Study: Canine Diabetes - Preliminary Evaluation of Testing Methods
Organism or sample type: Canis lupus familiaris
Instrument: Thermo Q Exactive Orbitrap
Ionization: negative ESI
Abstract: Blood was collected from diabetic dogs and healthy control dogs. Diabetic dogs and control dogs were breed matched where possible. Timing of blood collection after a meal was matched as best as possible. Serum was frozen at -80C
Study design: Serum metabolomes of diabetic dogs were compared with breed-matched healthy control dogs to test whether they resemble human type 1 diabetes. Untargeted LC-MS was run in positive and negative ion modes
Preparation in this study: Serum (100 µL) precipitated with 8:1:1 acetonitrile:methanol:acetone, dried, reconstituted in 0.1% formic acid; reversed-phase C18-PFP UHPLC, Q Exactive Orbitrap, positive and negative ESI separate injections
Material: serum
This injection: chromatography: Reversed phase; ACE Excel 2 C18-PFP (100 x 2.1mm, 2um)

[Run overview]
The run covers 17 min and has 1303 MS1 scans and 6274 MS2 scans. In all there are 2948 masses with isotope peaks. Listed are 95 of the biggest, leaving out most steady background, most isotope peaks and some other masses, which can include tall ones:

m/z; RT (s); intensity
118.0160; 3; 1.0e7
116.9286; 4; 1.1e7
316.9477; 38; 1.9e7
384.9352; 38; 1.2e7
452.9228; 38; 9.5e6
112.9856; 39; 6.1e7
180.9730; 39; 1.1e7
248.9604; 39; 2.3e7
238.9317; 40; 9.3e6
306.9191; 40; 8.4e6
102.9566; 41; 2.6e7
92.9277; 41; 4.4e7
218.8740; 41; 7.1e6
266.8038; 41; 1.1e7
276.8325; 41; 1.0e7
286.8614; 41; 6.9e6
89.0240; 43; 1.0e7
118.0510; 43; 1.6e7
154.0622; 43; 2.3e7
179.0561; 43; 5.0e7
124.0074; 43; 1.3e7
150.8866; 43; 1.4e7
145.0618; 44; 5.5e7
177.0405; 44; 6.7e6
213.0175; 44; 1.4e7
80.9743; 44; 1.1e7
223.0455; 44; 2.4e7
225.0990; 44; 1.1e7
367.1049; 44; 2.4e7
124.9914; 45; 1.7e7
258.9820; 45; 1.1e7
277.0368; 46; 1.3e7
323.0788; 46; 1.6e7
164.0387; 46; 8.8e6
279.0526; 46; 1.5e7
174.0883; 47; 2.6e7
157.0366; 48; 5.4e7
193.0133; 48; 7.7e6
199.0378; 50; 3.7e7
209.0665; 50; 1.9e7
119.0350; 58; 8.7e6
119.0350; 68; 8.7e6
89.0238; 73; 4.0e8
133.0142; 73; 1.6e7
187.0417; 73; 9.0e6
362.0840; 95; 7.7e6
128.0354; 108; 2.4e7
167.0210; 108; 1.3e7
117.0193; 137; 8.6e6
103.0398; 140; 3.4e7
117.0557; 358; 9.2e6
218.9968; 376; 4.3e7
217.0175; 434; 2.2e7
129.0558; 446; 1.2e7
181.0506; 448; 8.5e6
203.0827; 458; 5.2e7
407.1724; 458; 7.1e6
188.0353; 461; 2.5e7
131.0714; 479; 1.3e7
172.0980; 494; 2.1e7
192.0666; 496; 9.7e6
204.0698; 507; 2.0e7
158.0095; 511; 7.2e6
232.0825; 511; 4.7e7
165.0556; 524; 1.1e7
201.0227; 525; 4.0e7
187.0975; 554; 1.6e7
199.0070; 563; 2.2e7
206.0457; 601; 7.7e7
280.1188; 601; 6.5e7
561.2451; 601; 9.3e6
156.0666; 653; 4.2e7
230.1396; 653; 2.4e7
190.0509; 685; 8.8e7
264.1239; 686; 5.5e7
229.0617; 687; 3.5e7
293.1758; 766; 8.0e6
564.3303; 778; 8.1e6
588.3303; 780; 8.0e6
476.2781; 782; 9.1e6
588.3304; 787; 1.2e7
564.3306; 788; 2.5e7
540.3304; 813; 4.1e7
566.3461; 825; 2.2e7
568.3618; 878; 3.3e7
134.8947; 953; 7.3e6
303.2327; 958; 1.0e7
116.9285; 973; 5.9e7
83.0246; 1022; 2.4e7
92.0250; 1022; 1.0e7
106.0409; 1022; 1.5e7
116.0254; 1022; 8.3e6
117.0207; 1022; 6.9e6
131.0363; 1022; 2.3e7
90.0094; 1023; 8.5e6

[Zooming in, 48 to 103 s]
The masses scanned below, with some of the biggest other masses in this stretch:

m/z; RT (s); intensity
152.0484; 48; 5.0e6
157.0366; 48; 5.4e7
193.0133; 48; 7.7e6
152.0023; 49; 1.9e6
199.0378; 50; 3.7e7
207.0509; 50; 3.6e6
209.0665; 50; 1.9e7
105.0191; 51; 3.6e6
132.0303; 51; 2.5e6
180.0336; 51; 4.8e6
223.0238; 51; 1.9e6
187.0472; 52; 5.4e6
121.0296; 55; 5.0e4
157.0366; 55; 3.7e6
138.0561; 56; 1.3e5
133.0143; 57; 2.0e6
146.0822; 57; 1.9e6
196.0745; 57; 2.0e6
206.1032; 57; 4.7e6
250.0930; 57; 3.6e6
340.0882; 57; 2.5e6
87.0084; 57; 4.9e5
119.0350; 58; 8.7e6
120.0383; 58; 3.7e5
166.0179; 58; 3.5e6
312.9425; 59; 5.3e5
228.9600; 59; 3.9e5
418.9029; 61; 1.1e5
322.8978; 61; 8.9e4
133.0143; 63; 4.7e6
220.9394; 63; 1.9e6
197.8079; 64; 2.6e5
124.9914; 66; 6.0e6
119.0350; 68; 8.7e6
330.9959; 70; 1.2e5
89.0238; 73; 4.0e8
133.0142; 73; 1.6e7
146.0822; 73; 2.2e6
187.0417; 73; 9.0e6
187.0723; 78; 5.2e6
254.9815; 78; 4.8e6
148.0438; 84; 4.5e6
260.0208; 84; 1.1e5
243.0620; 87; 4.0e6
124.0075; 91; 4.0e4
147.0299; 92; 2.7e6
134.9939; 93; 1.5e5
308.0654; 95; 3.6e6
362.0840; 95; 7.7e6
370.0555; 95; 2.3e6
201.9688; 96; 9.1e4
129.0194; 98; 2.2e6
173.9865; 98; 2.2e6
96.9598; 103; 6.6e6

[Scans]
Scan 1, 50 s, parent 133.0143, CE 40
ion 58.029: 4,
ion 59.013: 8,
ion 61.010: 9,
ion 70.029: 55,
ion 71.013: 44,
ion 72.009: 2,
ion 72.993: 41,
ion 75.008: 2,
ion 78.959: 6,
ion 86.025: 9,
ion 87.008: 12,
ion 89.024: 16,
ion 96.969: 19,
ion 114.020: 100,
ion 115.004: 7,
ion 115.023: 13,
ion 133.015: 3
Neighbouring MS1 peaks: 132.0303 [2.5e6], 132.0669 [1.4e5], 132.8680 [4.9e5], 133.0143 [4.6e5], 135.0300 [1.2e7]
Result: Ion formula C4H5O5-; adduct and structure open. The spectrum may be mixed.

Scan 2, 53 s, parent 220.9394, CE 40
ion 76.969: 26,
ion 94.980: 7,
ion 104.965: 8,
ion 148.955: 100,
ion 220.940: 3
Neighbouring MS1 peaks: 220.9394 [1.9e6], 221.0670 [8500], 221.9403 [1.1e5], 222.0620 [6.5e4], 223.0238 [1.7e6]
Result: Reads as inorganic or metal-containing ion. Confidence 0.80.

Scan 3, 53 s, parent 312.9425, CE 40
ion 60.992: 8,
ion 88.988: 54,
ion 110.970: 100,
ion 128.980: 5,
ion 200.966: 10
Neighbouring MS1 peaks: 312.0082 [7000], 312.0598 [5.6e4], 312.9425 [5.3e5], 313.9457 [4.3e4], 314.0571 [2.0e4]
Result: Reads as inorganic or metal-containing ion. Confidence 0.80.

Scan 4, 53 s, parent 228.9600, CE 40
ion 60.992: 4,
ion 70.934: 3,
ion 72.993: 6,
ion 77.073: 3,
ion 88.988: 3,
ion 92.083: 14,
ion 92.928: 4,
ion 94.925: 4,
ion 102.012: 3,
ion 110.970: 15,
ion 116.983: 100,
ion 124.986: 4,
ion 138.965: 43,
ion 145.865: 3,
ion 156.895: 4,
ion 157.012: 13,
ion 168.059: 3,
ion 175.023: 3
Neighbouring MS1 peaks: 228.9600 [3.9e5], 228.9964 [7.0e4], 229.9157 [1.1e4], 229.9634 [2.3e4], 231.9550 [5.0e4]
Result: Reads as inorganic or metal-containing ion. Confidence 0.80.

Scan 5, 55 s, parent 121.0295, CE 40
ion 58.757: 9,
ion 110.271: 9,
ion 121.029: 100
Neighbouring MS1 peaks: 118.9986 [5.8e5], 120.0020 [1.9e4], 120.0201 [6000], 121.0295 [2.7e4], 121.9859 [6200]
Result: Ion formula C7H5O2-; adduct and structure open. Possibly formed in the source.

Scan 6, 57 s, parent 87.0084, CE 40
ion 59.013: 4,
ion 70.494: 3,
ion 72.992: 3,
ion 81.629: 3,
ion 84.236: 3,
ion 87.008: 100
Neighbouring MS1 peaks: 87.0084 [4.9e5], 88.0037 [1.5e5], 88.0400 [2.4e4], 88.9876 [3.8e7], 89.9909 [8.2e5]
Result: Ion C3H3O3-, likely [M-H]- of C3H4O3; structure open.

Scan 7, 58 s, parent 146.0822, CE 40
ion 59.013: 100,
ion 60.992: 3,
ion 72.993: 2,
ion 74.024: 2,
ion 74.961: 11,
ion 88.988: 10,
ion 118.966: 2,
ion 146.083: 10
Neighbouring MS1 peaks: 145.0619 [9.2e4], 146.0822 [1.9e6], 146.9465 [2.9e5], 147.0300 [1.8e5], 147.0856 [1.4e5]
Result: Ion C6H12NO3-, likely [M-H]- of C6H13NO3; structure open. Confidence 0.71.
Peaks:
59.013 C2H3O2-
146.083 precursor

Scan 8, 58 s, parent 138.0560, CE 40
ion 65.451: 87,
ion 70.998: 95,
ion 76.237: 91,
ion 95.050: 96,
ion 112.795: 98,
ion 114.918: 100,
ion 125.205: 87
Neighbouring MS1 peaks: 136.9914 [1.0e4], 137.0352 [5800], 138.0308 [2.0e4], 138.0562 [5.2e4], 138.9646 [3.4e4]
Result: Ion C7H8NO2-, likely [M-H]- of C7H9NO2; structure open. Much of the strong signal is not assigned to this ion.

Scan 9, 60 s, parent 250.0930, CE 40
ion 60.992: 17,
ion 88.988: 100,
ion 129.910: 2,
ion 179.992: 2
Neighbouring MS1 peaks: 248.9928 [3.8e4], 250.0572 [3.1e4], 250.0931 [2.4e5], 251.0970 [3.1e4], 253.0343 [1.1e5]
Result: Best ion formula, uncertain: C9H16NO7-. This scan alone may not settle the call. Confidence 0.88.
Peaks:
60.992 CHO3-
88.988 C2HO4-
Chance of each structure:
0.27 Muramic acid, CC(OC1C(N)C(O)OC(CO)C1O)C(=O)O as [M-H]-
0.03 2-(Acetylamino)-2,6-Dideoxy-Alpha-Galactopyranose, CC(=O)NC1C(O)OC(C)C(O)C1O as [M+HCOO]-
0.70 something else

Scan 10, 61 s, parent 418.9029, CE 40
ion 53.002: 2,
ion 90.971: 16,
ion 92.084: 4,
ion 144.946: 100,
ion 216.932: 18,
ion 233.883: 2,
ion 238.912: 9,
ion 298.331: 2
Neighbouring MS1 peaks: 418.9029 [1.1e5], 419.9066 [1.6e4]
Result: Reads as inorganic or metal-containing ion. Confidence 0.80.

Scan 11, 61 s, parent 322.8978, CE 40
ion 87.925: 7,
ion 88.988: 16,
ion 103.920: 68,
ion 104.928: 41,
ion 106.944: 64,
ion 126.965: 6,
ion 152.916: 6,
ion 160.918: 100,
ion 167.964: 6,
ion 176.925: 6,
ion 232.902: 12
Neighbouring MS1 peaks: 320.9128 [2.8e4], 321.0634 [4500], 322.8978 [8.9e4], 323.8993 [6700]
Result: Reads as inorganic or metal-containing ion. Confidence 0.80.

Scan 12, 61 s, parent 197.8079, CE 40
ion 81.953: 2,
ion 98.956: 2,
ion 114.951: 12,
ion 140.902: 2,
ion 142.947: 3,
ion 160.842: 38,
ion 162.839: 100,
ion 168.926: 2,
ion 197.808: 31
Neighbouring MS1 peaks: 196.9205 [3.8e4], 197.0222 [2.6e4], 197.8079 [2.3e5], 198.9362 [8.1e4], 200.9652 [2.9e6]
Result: Reads as inorganic or metal-containing ion. Confidence 0.80.

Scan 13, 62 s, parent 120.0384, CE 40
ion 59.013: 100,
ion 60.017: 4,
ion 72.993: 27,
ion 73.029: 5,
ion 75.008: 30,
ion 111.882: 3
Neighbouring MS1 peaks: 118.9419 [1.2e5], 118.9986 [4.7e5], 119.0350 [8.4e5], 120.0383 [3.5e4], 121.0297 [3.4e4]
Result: [M-H]- of C4H8O4; a weak lead is 4-Deoxythreonic acid, CC(O)C(O)C(=O)O or something close to it. What was isolated is the M+1 isotope of that ion. Confidence 0.65.

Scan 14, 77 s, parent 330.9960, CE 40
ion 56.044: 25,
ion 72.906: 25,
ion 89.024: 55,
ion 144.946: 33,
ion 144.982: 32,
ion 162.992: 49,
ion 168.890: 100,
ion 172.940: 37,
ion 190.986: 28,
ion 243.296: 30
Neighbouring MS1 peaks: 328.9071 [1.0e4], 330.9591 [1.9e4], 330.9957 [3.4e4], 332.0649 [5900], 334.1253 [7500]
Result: Reads as inorganic or metal-containing ion. Confidence 0.65.

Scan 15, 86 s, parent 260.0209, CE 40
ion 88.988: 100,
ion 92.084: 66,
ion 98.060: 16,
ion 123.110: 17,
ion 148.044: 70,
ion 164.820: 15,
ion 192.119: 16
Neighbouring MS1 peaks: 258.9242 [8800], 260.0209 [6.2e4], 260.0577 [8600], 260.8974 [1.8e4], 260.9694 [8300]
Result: Ion C7H11NNaO6S-, likely [M-H+HCOONa]- of C6H11NO4S; structure open. This ion alone may not settle the call. Confidence 0.86.
Peaks:
88.988 C2HO4-
148.044 C5H10NO2S-

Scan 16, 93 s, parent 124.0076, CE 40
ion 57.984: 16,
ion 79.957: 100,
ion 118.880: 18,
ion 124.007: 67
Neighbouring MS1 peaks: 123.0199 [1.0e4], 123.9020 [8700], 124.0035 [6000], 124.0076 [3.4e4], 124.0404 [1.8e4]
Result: Best ion formula, uncertain: C2H6NO3S-. Confidence 0.54. The spectrum may be mixed.
Chance of each structure for C2H7NO3S [M-H]-:
0.48 Taurine, NCCS(=O)(=O)O
0.52 something else

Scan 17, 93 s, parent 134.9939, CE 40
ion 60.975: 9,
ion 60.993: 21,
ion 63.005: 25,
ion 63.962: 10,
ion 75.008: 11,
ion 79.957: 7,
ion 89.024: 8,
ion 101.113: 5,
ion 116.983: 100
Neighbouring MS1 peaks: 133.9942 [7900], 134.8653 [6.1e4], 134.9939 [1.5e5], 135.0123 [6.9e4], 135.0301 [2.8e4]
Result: Best ion formula, uncertain: C3H3O6-. This ion alone may not settle the call. Confidence 0.90. The spectrum may be mixed.
Peaks:
60.993 CHO3-
116.983 C3HO5-

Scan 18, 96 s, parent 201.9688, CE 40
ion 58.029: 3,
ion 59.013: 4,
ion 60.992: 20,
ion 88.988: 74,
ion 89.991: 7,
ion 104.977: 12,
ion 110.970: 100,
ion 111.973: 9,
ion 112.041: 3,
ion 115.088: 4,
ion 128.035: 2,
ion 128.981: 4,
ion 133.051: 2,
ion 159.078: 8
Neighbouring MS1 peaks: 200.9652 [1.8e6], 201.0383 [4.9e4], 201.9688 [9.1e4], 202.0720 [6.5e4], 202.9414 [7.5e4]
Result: Reads as inorganic or metal-containing ion. Confidence 0.80. The spectrum may be mixed.

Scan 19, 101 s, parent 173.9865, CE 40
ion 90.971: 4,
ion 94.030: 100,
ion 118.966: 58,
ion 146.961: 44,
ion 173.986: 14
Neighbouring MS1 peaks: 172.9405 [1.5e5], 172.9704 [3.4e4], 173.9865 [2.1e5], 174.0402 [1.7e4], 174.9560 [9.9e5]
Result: Ion C5H4NO4S-, likely [M-H]- of C5H5NO4S; structure open.

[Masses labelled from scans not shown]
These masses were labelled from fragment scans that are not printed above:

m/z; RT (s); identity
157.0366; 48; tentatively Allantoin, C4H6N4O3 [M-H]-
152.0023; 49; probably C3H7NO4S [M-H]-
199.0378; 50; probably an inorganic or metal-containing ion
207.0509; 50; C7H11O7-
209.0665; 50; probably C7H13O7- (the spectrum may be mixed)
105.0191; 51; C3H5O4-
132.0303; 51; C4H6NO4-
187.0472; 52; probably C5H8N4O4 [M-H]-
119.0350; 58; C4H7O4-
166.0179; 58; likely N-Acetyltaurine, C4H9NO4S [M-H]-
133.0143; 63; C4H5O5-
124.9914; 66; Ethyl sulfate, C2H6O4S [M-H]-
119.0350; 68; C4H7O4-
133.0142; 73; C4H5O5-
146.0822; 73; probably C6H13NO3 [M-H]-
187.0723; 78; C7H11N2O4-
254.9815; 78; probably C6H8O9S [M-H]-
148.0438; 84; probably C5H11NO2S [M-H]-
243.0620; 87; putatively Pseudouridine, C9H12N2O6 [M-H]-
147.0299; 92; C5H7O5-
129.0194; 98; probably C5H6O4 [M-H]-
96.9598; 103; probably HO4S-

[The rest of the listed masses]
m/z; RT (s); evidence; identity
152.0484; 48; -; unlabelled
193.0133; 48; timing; probably [M+Cl]- of the molecule that gives 157.0366 (tentatively Allantoin)
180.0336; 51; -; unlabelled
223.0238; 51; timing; probably [M+Cl]- of the molecule that gives 187.0472 (C5H8N4O4)
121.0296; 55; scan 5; probably C7H5O2-
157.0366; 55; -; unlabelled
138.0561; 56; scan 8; probably C7H9NO2 [M-H]- (the spectrum may be mixed)
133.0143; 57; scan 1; probably C4H5O5- (the spectrum may be mixed)
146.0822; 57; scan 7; probably C6H13NO3 [M-H]-
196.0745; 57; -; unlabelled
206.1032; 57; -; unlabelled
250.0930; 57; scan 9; tentatively C9H16NO7-
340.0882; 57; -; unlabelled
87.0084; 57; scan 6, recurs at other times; probably C3H4O3 [M-H]- (perhaps background, or a peak's tail)
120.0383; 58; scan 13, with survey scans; probably an isotope peak of 119.0350
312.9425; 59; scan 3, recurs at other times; probably an inorganic or metal-containing ion (perhaps background, or a peak's tail)
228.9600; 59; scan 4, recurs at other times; probably an inorganic or metal-containing ion (perhaps background, or a peak's tail)
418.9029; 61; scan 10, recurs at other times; probably an inorganic or metal-containing ion (perhaps background, or a peak's tail)
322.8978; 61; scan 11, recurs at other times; probably an inorganic or metal-containing ion (perhaps background, or a peak's tail)
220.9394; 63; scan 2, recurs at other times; probably an inorganic or metal-containing ion (perhaps background, or a peak's tail)
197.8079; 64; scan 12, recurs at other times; probably an inorganic or metal-containing ion (perhaps background, or a peak's tail)
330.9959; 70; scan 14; probably an inorganic or metal-containing ion
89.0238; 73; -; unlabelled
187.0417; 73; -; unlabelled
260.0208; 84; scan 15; probably C6H11NO4S [M-H+HCOONa]-
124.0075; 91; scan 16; tentatively C2H6NO3S- (the spectrum may be mixed)
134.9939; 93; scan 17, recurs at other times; tentatively C3H3O6- (the spectrum may be mixed) (perhaps background, or a peak's tail)
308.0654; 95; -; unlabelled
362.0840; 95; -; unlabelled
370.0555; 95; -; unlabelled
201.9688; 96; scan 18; probably an inorganic or metal-containing ion
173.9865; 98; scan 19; probably C5H5NO4S [M-H]-

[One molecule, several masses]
- At 48 s, 2 masses probably come from one molecule, tentatively Allantoin (C4H6N4O3): 157.0366 [M-H]- and 193.0133 [M+Cl]-.
- At 52 s, 2 masses probably come from one molecule, C5H8N4O4: 187.0472 [M-H]- and 223.0238 [M+Cl]-.